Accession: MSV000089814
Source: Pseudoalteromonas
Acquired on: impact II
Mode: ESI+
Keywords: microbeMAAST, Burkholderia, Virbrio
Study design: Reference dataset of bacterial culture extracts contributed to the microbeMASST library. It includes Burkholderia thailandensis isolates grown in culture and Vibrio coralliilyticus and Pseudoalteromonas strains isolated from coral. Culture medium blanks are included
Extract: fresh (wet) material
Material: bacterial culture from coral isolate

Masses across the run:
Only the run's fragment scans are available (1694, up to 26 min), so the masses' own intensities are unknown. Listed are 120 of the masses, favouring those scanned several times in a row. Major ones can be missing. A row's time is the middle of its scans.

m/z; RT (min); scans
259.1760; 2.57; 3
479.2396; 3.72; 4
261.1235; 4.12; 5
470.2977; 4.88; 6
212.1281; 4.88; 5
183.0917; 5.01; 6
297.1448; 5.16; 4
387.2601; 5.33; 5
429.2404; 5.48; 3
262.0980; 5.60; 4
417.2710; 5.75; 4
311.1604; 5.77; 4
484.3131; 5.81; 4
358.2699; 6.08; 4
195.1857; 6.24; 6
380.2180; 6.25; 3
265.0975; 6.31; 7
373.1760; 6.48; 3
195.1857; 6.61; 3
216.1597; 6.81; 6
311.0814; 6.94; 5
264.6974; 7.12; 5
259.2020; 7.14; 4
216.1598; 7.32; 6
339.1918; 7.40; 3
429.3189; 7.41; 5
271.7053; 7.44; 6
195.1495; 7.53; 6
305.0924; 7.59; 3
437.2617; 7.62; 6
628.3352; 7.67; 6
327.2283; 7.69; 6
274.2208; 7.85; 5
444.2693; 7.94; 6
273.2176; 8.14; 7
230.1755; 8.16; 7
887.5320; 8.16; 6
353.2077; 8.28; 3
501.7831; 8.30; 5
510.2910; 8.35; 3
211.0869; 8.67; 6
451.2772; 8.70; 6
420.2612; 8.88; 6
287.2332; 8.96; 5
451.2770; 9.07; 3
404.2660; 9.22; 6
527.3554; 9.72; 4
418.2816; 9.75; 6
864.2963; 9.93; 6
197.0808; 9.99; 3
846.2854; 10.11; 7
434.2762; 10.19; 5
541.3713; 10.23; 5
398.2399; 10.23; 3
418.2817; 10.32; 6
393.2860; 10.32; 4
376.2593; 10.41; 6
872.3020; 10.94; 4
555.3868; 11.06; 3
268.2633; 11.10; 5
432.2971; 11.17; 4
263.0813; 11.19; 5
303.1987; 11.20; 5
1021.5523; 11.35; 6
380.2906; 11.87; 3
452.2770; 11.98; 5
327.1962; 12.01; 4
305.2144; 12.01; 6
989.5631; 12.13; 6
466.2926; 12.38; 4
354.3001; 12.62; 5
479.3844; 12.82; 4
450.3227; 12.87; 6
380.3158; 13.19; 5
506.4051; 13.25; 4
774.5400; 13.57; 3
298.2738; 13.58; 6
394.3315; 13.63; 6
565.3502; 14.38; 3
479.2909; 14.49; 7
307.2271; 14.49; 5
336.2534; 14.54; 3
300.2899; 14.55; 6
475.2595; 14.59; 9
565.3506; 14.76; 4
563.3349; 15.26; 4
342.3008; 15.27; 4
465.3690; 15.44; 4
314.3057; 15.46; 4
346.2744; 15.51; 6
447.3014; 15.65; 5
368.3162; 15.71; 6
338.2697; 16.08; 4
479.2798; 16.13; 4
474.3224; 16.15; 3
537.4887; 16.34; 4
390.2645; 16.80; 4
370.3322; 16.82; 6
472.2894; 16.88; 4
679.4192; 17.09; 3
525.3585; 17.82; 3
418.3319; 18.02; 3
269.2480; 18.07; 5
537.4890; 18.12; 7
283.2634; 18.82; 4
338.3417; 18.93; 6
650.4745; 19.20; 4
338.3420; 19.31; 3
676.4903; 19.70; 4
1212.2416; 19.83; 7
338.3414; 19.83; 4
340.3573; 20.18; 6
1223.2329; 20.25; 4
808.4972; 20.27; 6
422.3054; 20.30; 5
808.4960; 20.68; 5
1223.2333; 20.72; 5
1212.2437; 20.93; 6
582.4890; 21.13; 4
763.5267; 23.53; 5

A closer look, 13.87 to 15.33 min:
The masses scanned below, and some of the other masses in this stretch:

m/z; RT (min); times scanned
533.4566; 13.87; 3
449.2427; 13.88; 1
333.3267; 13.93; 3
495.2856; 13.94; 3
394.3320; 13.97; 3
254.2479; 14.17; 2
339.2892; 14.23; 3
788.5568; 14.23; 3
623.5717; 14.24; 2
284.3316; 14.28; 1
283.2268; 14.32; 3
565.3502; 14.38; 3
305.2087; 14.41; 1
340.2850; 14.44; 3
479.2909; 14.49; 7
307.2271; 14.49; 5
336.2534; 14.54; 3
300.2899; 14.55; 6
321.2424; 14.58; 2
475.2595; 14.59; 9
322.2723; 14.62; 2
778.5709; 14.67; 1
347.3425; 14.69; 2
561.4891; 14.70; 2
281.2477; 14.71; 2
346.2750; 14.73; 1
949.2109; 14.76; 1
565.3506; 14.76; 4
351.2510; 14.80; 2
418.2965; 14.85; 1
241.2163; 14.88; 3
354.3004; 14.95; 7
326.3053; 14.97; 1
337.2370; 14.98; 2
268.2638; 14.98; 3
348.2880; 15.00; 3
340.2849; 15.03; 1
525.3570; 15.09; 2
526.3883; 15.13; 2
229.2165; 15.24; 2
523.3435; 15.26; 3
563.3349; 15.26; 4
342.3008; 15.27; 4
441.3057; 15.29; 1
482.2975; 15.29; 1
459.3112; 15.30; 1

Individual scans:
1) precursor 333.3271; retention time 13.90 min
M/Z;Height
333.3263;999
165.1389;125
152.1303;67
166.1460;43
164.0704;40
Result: Best ion formula, uncertain: C22H41N2+.
Peaks:
  m/z 165.1389 C10H17N2+
  m/z 333.3263 precursor

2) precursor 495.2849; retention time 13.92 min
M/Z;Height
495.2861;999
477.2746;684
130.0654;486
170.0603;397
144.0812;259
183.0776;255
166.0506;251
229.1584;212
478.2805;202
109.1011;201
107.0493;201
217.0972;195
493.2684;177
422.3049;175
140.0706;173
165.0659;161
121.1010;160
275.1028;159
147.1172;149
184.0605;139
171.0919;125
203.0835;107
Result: Ion C29H39N2O5+, likely [M+H]+ of C29H38N2O5; structure open.
Peaks:
  m/z 107.0493 C7H7O+
  m/z 109.1011 C8H13+
  m/z 121.1010 C9H13+
  m/z 130.0654 C9H8N+
  m/z 140.0706 C7H10NO2+
  m/z 144.0812 C10H10N+
  m/z 147.1172 C11H15+
  m/z 165.0659 C8H9N2O2+
  m/z 166.0506 C8H8NO3+
  m/z 170.0603 C11H8NO+
  m/z 171.0919 C11H11N2+
  m/z 184.0605 C8H10NO4+
  m/z 217.0972 C12H13N2O2+
  m/z 229.1584 C16H21O+
  m/z 275.1028 C14H15N2O4+
  m/z 477.2746 C29H37N2O4+ loss of H2O
  m/z 495.2861 precursor

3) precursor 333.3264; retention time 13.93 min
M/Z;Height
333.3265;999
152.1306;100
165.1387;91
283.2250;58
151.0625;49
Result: Best ion formula, uncertain: C22H41N2+.
Peaks:
  m/z 165.1387 C10H17N2+
  m/z 333.3265 precursor

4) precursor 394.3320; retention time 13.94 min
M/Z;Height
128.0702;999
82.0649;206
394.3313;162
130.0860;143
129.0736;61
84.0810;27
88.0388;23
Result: Best ion formula, uncertain: C24H44NO3+.
Peaks:
  m/z 82.0649 C5H8N+
  m/z 128.0702 C6H10NO2+
  m/z 130.0860 C6H12NO2+
  m/z 394.3313 precursor

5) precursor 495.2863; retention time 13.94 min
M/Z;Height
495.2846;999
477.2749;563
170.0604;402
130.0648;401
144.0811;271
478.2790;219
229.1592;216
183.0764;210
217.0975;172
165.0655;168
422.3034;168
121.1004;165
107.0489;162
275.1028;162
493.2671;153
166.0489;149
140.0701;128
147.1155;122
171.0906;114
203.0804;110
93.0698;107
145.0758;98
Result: Ion C29H39N2O5+, likely [M+H]+ of C29H38N2O5; structure open.
Peaks:
  m/z 93.0698 C7H9+
  m/z 107.0489 C7H7O+
  m/z 121.1004 C9H13+
  m/z 130.0648 C9H8N+
  m/z 140.0701 C7H10NO2+
  m/z 144.0811 C10H10N+
  m/z 145.0758 C9H9N2+
  m/z 165.0655 C8H9N2O2+
  m/z 166.0489 C8H8NO3+
  m/z 170.0604 C11H8NO+
  m/z 183.0764 C8H11N2O3+
  m/z 217.0975 C12H13N2O2+
  m/z 229.1592 C16H21O+
  m/z 275.1028 C14H15N2O4+
  m/z 477.2749 C29H37N2O4+ loss of H2O
  m/z 495.2846 precursor

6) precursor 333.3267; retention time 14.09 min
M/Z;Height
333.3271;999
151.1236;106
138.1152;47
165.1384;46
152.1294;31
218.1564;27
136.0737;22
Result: Best ion formula, uncertain: C22H41N2+.
Peaks:
  m/z 151.1236 C9H15N2+
  m/z 165.1384 C10H17N2+
  m/z 333.3271 precursor

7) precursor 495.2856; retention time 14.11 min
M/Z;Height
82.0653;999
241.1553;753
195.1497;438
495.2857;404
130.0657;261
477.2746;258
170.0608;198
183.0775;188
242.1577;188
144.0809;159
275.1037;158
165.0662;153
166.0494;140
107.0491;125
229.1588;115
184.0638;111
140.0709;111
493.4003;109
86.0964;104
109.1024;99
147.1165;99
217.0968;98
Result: Ion C29H39N2O5+, likely [M+H]+ of C29H38N2O5; structure open. This scan alone may not settle the call.
Peaks:
  m/z 82.0653 C5H8N+
  m/z 86.0964 C5H12N+
  m/z 107.0491 C7H7O+
  m/z 130.0657 C9H8N+
  m/z 140.0709 C7H10NO2+
  m/z 144.0809 C10H10N+
  m/z 147.1165 C11H15+
  m/z 165.0662 C8H9N2O2+
  m/z 166.0494 C8H8NO3+
  m/z 170.0608 C11H8NO+
  m/z 184.0638 C11H8N2O+•
  m/z 195.1497 C11H19N2O+
  m/z 217.0968 C12H13N2O2+
  m/z 229.1588 C16H21O+
  m/z 241.1553 C12H21N2O3+
  m/z 275.1037 C14H15N2O4+
  m/z 477.2746 C29H37N2O4+ loss of H2O
  m/z 495.2857 precursor

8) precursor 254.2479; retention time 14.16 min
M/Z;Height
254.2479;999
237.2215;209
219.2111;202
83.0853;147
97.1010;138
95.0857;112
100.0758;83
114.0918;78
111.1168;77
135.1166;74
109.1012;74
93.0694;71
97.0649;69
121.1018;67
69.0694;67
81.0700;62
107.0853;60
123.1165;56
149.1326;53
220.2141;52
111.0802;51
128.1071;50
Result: Ion C16H32NO+, likely [M+H]+ of C16H31NO; structure open. Likely class: Fatty Acyls.
Peaks:
  m/z 69.0694 C5H9+
  m/z 81.0700 C6H9+
  m/z 83.0853 C6H11+
  m/z 93.0694 C7H9+
  m/z 95.0857 C7H11+
  m/z 97.0649 C6H9O+
  m/z 97.1010 C7H13+
  m/z 100.0758 C5H10NO+
  m/z 107.0853 C8H11+
  m/z 109.1012 C8H13+
  m/z 111.0802 C7H11O+
  m/z 111.1168 C8H15+
  m/z 114.0918 C6H12NO+
  m/z 121.1018 C9H13+
  m/z 123.1165 C9H15+
  m/z 128.1071 C7H14NO+
  m/z 135.1166 C10H15+
  m/z 219.2111 C16H27+ loss of H2O + NH3
  m/z 237.2215 C16H29O+ loss of NH3
  m/z 254.2479 precursor

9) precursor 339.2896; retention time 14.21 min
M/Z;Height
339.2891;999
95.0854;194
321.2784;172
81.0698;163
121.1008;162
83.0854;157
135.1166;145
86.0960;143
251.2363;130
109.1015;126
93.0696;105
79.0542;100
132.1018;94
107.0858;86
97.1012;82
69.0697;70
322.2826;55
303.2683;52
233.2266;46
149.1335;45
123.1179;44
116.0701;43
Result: Neutral losses: H2O to 321.2784, 2 H2O to 303.2683. Fragments with one fitting formula: 135.1166 C10H15+, 132.1018 C6H14NO2+, 121.1008 C9H13+, 116.0701 C5H10NO2+, 109.1015 C8H13+, 107.0858 C8H11+, 97.1012 C7H13+, 95.0854 C7H11+, 93.0696 C7H9+, 86.0960 C5H12N+, 83.0854 C6H11+, 81.0698 C6H9+, 79.0542 C6H7+, 69.0697 C5H9+. No formula scored well. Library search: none.

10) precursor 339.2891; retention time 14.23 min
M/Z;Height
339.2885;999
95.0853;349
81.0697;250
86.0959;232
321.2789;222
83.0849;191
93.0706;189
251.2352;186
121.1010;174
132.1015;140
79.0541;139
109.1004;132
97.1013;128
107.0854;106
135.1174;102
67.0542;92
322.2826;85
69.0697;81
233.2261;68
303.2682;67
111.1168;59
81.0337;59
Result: Neutral losses: H2O to 321.2789, 2 H2O to 303.2682. Fragments with one fitting formula: 135.1174 C10H15+, 121.1010 C9H13+, 111.1168 C8H15+, 109.1004 C8H13+, 107.0854 C8H11+, 97.1013 C7H13+, 95.0853 C7H11+, 93.0706 C7H9+, 86.0959 C5H12N+, 83.0849 C6H11+, 81.0697 C6H9+, 81.0337 C5H5O+, 79.0541 C6H7+, 69.0697 C5H9+, 67.0542 C5H7+. No formula scored well. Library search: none.

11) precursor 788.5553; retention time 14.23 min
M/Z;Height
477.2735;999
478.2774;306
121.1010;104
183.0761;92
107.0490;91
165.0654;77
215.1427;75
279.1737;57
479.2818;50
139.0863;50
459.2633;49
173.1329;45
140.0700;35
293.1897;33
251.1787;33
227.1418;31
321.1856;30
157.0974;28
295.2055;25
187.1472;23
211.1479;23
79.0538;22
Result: Fragments with one fitting formula: 121.1010 C9H13+, 107.0490 C7H7O+. No formula scored well. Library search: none.

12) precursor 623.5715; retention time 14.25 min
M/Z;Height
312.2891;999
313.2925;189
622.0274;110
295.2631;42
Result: Composition C38H75N2O4+; not identified further.
Peaks:
  m/z 295.2631 C19H35O2+
  m/z 312.2891 C19H38NO2+

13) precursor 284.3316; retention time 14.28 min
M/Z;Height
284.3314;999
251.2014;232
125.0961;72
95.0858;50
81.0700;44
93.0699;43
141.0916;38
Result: Fragments with one fitting formula: 81.0700 C6H9+. No formula scored well. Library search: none.

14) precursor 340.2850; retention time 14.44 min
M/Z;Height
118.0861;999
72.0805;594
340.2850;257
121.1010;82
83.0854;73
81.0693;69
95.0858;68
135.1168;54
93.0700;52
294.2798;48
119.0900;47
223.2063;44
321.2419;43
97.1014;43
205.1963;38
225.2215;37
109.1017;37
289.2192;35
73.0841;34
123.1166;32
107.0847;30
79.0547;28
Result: Ion C20H38NO3+, likely [M+H]+ of C20H37NO3; structure open.
Peaks:
  m/z 72.0805 C4H10N+
  m/z 81.0693 C6H9+
  m/z 83.0854 C6H11+
  m/z 93.0700 C7H9+
  m/z 95.0858 C7H11+
  m/z 97.1014 C7H13+
  m/z 118.0861 C5H12NO2+
  m/z 121.1010 C9H13+
  m/z 135.1168 C10H15+
  m/z 223.2063 C15H27O+
  m/z 294.2798 C19H36NO+ loss of CH2O2
  m/z 340.2850 precursor

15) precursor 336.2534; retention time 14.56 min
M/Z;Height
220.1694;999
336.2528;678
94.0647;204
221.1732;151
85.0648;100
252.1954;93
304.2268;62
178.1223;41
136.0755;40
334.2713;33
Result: Ion C20H34NO3+, likely [M+H]+ of C20H33NO3; structure open.
Peaks:
  m/z 85.0648 C5H9O+
  m/z 94.0647 C6H8N+
  m/z 136.0755 C8H10NO+
  m/z 178.1223 C11H16NO+
  m/z 220.1694 C14H22NO+
  m/z 252.1954 C15H26NO2+ loss of C5H8O
  m/z 304.2268 C19H30NO2+ loss of CH4O
  m/z 336.2528 precursor

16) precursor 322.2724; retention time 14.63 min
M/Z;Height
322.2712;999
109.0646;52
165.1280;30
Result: Likely Palmitoylethanolamide, CCCCCCCCCCCCCCCC(=O)NCCO or a close isomer (C18H37NO2, [M+Na]+). Likely class: Organonitrogen compounds. This ion alone may not settle the call.
Peaks:
  m/z 109.0646 C7H9O+
  m/z 165.1280 C11H17O+
  m/z 322.2712 precursor

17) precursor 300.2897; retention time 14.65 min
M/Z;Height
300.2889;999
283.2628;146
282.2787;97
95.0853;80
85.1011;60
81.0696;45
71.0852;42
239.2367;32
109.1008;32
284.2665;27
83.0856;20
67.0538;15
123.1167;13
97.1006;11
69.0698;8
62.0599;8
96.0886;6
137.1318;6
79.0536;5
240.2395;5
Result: Elutes with scan 16, and together they fit one molecule, C18H37NO2, as [M+Na]+ there and [M+H]+ here. Level 3: C18H37NO2 | [M+H]+ | Palmitoylethanolamide or isomer | CCCCCCCCCCCCCCCC(=O)NCCO The spectrum does not place double bonds or branches.
Peaks:
  m/z 62.0599 C2H8NO+
  m/z 71.0852 C5H11+
  m/z 85.1011 C6H13+
  m/z 97.1006 C7H13+
  m/z 282.2787 C18H36NO+ loss of H2O
  m/z 283.2628 C18H35O2+ loss of NH3
  m/z 300.2889 precursor

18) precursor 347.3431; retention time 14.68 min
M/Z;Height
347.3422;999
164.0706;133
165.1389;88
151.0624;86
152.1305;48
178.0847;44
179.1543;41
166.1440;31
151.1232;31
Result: Fragments with one fitting formula: 165.1389 C10H17N2+, 151.1232 C9H15N2+. No formula scored well. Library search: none.

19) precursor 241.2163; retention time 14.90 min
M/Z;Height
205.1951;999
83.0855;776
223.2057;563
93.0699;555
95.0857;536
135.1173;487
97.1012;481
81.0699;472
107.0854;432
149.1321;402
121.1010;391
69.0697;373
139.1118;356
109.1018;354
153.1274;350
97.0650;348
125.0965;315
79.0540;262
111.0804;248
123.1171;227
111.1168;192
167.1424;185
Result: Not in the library, but it fragments like FA 14:1 offset by +14.0157 = +CH2. (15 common, 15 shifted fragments) Formula C15H28O2, [M+H]+. Likely change: one more CH2 (methylated form or homolog). Treat the relationship as a lead only.
Peaks:
  m/z 69.0697 C5H9+
  m/z 79.0540 C6H7+
  m/z 81.0699 C6H9+
  m/z 83.0855 C6H11+
  m/z 93.0699 C7H9+
  m/z 95.0857 C7H11+
  m/z 97.0650 C6H9O+
  m/z 97.1012 C7H13+
  m/z 107.0854 C8H11+
  m/z 109.1018 C8H13+
  m/z 111.0804 C7H11O+
  m/z 111.1168 C8H15+
  m/z 121.1010 C9H13+
  m/z 123.1171 C9H15+
  m/z 125.0965 C8H13O+
  m/z 139.1118 C9H15O+
  m/z 153.1274 C10H17O+ loss of C5H12O
  m/z 167.1424 C11H19O+ loss of C4H10O
  m/z 205.1951 C15H25+ loss of 2 H2O
  m/z 223.2057 C15H27O+ loss of H2O

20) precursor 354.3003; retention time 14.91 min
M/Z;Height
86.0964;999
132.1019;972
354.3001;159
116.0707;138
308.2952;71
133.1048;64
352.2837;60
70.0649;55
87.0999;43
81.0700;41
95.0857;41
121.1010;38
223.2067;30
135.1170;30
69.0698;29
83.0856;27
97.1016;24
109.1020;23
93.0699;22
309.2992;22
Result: Ion C21H40NO3+, likely [M+H]+ of C21H39NO3; structure open.
Peaks:
  m/z 70.0649 C4H8N+
  m/z 81.0700 C6H9+
  m/z 86.0964 C5H12N+
  m/z 95.0857 C7H11+
  m/z 116.0707 C5H10NO2+
  m/z 132.1019 C6H14NO2+
  m/z 308.2952 C20H38NO+ loss of CH2O2
  m/z 354.3001 precursor

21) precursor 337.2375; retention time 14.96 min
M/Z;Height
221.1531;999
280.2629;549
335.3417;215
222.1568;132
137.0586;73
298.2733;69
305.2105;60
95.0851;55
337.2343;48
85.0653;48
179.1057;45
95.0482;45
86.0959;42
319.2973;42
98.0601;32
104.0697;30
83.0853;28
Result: Best ion formula, uncertain: C20H33O4+.
Peaks:
  m/z 85.0653 C5H9O+
  m/z 95.0482 C6H7O+
  m/z 95.0851 C7H11+
  m/z 179.1057 C11H15O2+
  m/z 221.1531 C14H21O2+
  m/z 305.2105 C19H29O3+ loss of CH4O
  m/z 337.2343 precursor

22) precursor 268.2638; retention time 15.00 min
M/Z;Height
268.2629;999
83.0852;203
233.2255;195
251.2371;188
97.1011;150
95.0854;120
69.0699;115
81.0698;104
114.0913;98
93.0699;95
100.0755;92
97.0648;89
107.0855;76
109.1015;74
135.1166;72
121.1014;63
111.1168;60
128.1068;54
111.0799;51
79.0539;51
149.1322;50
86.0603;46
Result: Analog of FA 18:1 amide; mass difference -14.0157, -CH2. 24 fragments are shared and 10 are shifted. That gives C17H33NO ([M+H]+). Likely change: one CH2 fewer (demethylated form or lower homolog). Treat the relationship as a lead only.
Peaks:
  m/z 69.0699 C5H9+
  m/z 79.0539 C6H7+
  m/z 81.0698 C6H9+
  m/z 83.0852 C6H11+
  m/z 86.0603 C4H8NO+
  m/z 93.0699 C7H9+
  m/z 95.0854 C7H11+
  m/z 97.0648 C6H9O+
  m/z 97.1011 C7H13+
  m/z 100.0755 C5H10NO+
  m/z 107.0855 C8H11+
  m/z 109.1015 C8H13+
  m/z 111.0799 C7H11O+
  m/z 111.1168 C8H15+
  m/z 114.0913 C6H12NO+
  m/z 121.1014 C9H13+
  m/z 128.1068 C7H14NO+
  m/z 135.1166 C10H15+
  m/z 233.2255 C17H29+ loss of H2O + NH3
  m/z 251.2371 C17H31O+ loss of NH3
  m/z 268.2629 precursor

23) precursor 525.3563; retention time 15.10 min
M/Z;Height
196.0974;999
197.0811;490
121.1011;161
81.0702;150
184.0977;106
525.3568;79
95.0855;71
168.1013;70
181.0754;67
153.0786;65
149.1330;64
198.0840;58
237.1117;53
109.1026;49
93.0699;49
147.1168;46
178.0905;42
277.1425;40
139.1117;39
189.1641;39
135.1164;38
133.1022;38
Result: Fragments with one fitting formula: 149.1330 C11H17+, 121.1011 C9H13+, 95.0855 C7H11+, 81.0702 C6H9+. No formula scored well. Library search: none.

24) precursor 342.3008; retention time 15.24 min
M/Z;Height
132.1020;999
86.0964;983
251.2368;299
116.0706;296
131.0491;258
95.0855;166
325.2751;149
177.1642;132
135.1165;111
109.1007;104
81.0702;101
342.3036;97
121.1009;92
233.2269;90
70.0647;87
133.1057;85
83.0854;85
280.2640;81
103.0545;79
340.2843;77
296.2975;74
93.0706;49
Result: Composition C20H40NO3+; not identified further. Likely class: Carboxylic acids and derivatives.
Peaks:
  m/z 70.0647 C4H8N+
  m/z 81.0702 C6H9+
  m/z 83.0854 C6H11+
  m/z 86.0964 C5H12N+
  m/z 93.0706 C7H9+
  m/z 95.0855 C7H11+
  m/z 103.0545 C8H7+
  m/z 109.1007 C8H13+
  m/z 116.0706 C5H10NO2+
  m/z 121.1009 C9H13+
  m/z 132.1020 C6H14NO2+
  m/z 135.1165 C10H15+
  m/z 177.1642 C13H21+
  m/z 233.2269 C17H29+
  m/z 251.2368 C17H31O+ loss of C3H9NO2
  m/z 280.2640 C18H34NO+ loss of C2H6O2
  m/z 325.2751 C20H37O3+ loss of NH3
  m/z 342.3036 precursor

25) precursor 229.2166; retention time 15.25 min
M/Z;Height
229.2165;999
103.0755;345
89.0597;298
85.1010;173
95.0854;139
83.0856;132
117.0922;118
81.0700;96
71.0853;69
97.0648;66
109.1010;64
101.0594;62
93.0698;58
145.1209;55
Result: Ion C14H29O2+, likely [M+H]+ of C14H28O2; structure open.
Candidates for C14H28O2 [M+H]+, with the chance of each:
  Ethyl dodecanoate, CCCCCCCCCCCC(=O)OCC (0.08)
  Myristic acid, CCCCCCCCCCCCCC(=O)O (0.07)
  not listed (0.85)
Peaks:
  m/z 71.0853 C5H11+
  m/z 81.0700 C6H9+
  m/z 83.0856 C6H11+
  m/z 85.1010 C6H13+
  m/z 93.0698 C7H9+
  m/z 95.0854 C7H11+
  m/z 97.0648 C6H9O+
  m/z 101.0594 C5H9O2+
  m/z 103.0755 C5H11O2+
  m/z 109.1010 C8H13+
  m/z 229.2165 precursor

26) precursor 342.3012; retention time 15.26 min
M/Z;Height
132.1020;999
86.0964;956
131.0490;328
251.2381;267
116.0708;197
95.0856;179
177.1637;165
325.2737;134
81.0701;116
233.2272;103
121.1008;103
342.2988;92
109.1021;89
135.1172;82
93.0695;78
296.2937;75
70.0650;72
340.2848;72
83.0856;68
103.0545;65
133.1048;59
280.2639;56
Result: Likely Leu-C14:0, CCCCCCCCCCCCCC(=O)NC(CC(C)C)C(=O)O or a close isomer (C20H39NO3, [M+H]+).
Peaks:
  m/z 70.0650 C4H8N+
  m/z 81.0701 C6H9+
  m/z 83.0856 C6H11+
  m/z 86.0964 C5H12N+
  m/z 93.0695 C7H9+
  m/z 95.0856 C7H11+
  m/z 103.0545 C8H7+
  m/z 109.1021 C8H13+
  m/z 116.0708 C5H10NO2+
  m/z 121.1008 C9H13+
  m/z 132.1020 C6H14NO2+
  m/z 135.1172 C10H15+
  m/z 177.1637 C13H21+
  m/z 233.2272 C17H29+
  m/z 280.2639 C18H34NO+ loss of C2H6O2
  m/z 296.2937 C19H38NO+ loss of CH2O2
  m/z 325.2737 C20H37O3+ loss of NH3
  m/z 342.2988 precursor

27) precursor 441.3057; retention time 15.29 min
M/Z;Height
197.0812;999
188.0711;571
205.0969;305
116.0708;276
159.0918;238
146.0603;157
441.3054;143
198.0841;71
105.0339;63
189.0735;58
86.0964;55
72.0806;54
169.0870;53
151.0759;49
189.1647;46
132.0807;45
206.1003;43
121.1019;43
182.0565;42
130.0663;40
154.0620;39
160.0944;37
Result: Fragments with one fitting formula: 159.0918 C10H11N2+, 116.0708 C5H10NO2+, 86.0964 C5H12N+, 72.0806 C4H10N+. No formula scored well. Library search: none.

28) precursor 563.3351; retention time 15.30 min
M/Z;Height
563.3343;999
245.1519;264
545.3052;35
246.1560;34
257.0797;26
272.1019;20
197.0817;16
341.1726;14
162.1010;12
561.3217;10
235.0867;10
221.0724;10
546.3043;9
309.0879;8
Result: Ion C33H48NaO6+, likely [M+Na]+ of C33H48O6; structure open.
Candidates for C33H48O6 [M+Na]+, with the chance of each:
  Leptomycin, CCC(C=CC1OC(=O)C=CC1C)=CC(C)CC=CC(C)=CC(C)C(=O)C(C)C(O)C(C)CC(C)=CC(=O)O (0.25)
  not listed (0.75)
Peaks:
  m/z 197.0817 C10H13O4+
  m/z 245.1519 C14H22NaO2+
  m/z 257.0797 C15H13O4+
  m/z 341.1726 C19H26NaO4+
  m/z 563.3343 precursor

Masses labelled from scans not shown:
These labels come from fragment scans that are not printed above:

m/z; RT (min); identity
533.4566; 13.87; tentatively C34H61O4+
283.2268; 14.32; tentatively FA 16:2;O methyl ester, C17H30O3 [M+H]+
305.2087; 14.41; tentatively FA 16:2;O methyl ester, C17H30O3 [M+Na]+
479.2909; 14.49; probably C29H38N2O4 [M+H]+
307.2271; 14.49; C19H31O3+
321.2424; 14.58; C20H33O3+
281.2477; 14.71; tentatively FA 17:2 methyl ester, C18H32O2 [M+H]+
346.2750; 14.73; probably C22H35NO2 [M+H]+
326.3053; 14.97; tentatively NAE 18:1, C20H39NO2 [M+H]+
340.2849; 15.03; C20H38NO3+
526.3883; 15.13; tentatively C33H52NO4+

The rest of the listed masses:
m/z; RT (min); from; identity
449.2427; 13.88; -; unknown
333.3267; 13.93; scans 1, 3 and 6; tentatively C22H41N2+
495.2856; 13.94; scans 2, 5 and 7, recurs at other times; probably C29H38N2O5 [M+H]+ (perhaps background, or a peak's tail)
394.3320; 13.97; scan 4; tentatively C24H44NO3+
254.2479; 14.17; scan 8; probably C16H31NO [M+H]+
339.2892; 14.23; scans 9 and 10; unknown
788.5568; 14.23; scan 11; unknown
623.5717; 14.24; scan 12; C38H75N2O4+
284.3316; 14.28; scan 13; unknown
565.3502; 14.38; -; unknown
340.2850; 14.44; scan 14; probably C20H37NO3 [M+H]+
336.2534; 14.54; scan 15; probably C20H33NO3 [M+H]+
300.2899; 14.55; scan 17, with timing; probably [M+H]+ of the molecule that gives 322.2723 (likely Palmitoylethanolamide or an isomer)
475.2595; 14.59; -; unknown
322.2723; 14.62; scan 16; likely Palmitoylethanolamide or an isomer, C18H37NO2 [M+Na]+
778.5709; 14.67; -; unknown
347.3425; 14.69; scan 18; unknown
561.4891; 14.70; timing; probably [2M+H]+ of the molecule that gives 281.2477 (tentatively FA 17:2 methyl ester)
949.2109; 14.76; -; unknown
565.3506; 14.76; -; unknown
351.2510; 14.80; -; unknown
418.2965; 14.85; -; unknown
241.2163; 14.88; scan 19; probably C15H28O2 [M+H]+
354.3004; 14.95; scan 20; probably C21H39NO3 [M+H]+
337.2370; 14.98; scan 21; tentatively C20H33O4+
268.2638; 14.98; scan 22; probably C17H33NO [M+H]+
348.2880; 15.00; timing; probably [M+Na]+ of the molecule that gives 326.3053 (tentatively NAE 18:1)
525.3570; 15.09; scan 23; unknown
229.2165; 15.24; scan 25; probably C14H28O2 [M+H]+
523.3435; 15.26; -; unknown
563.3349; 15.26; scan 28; probably C33H48O6 [M+Na]+
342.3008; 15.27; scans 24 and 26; likely Leu-C14:0 or an isomer, C20H39NO3 [M+H]+
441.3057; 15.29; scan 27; unknown
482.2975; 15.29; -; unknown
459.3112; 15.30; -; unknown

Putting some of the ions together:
- At 14.62 min, 2 masses probably come from one molecule, likely Palmitoylethanolamide or an isomer (C18H37NO2): 322.2723 [M+Na]+ and 300.2899 [M+H]+.
- At 14.71 min, 2 masses probably come from one molecule, tentatively FA 17:2 methyl ester (C18H32O2): 281.2477 [M+H]+ and 561.4891 [2M+H]+.
- At 14.97 min, 2 masses probably come from one molecule, tentatively NAE 18:1 (C20H39NO2): 326.3053 [M+H]+ and 348.2880 [M+Na]+.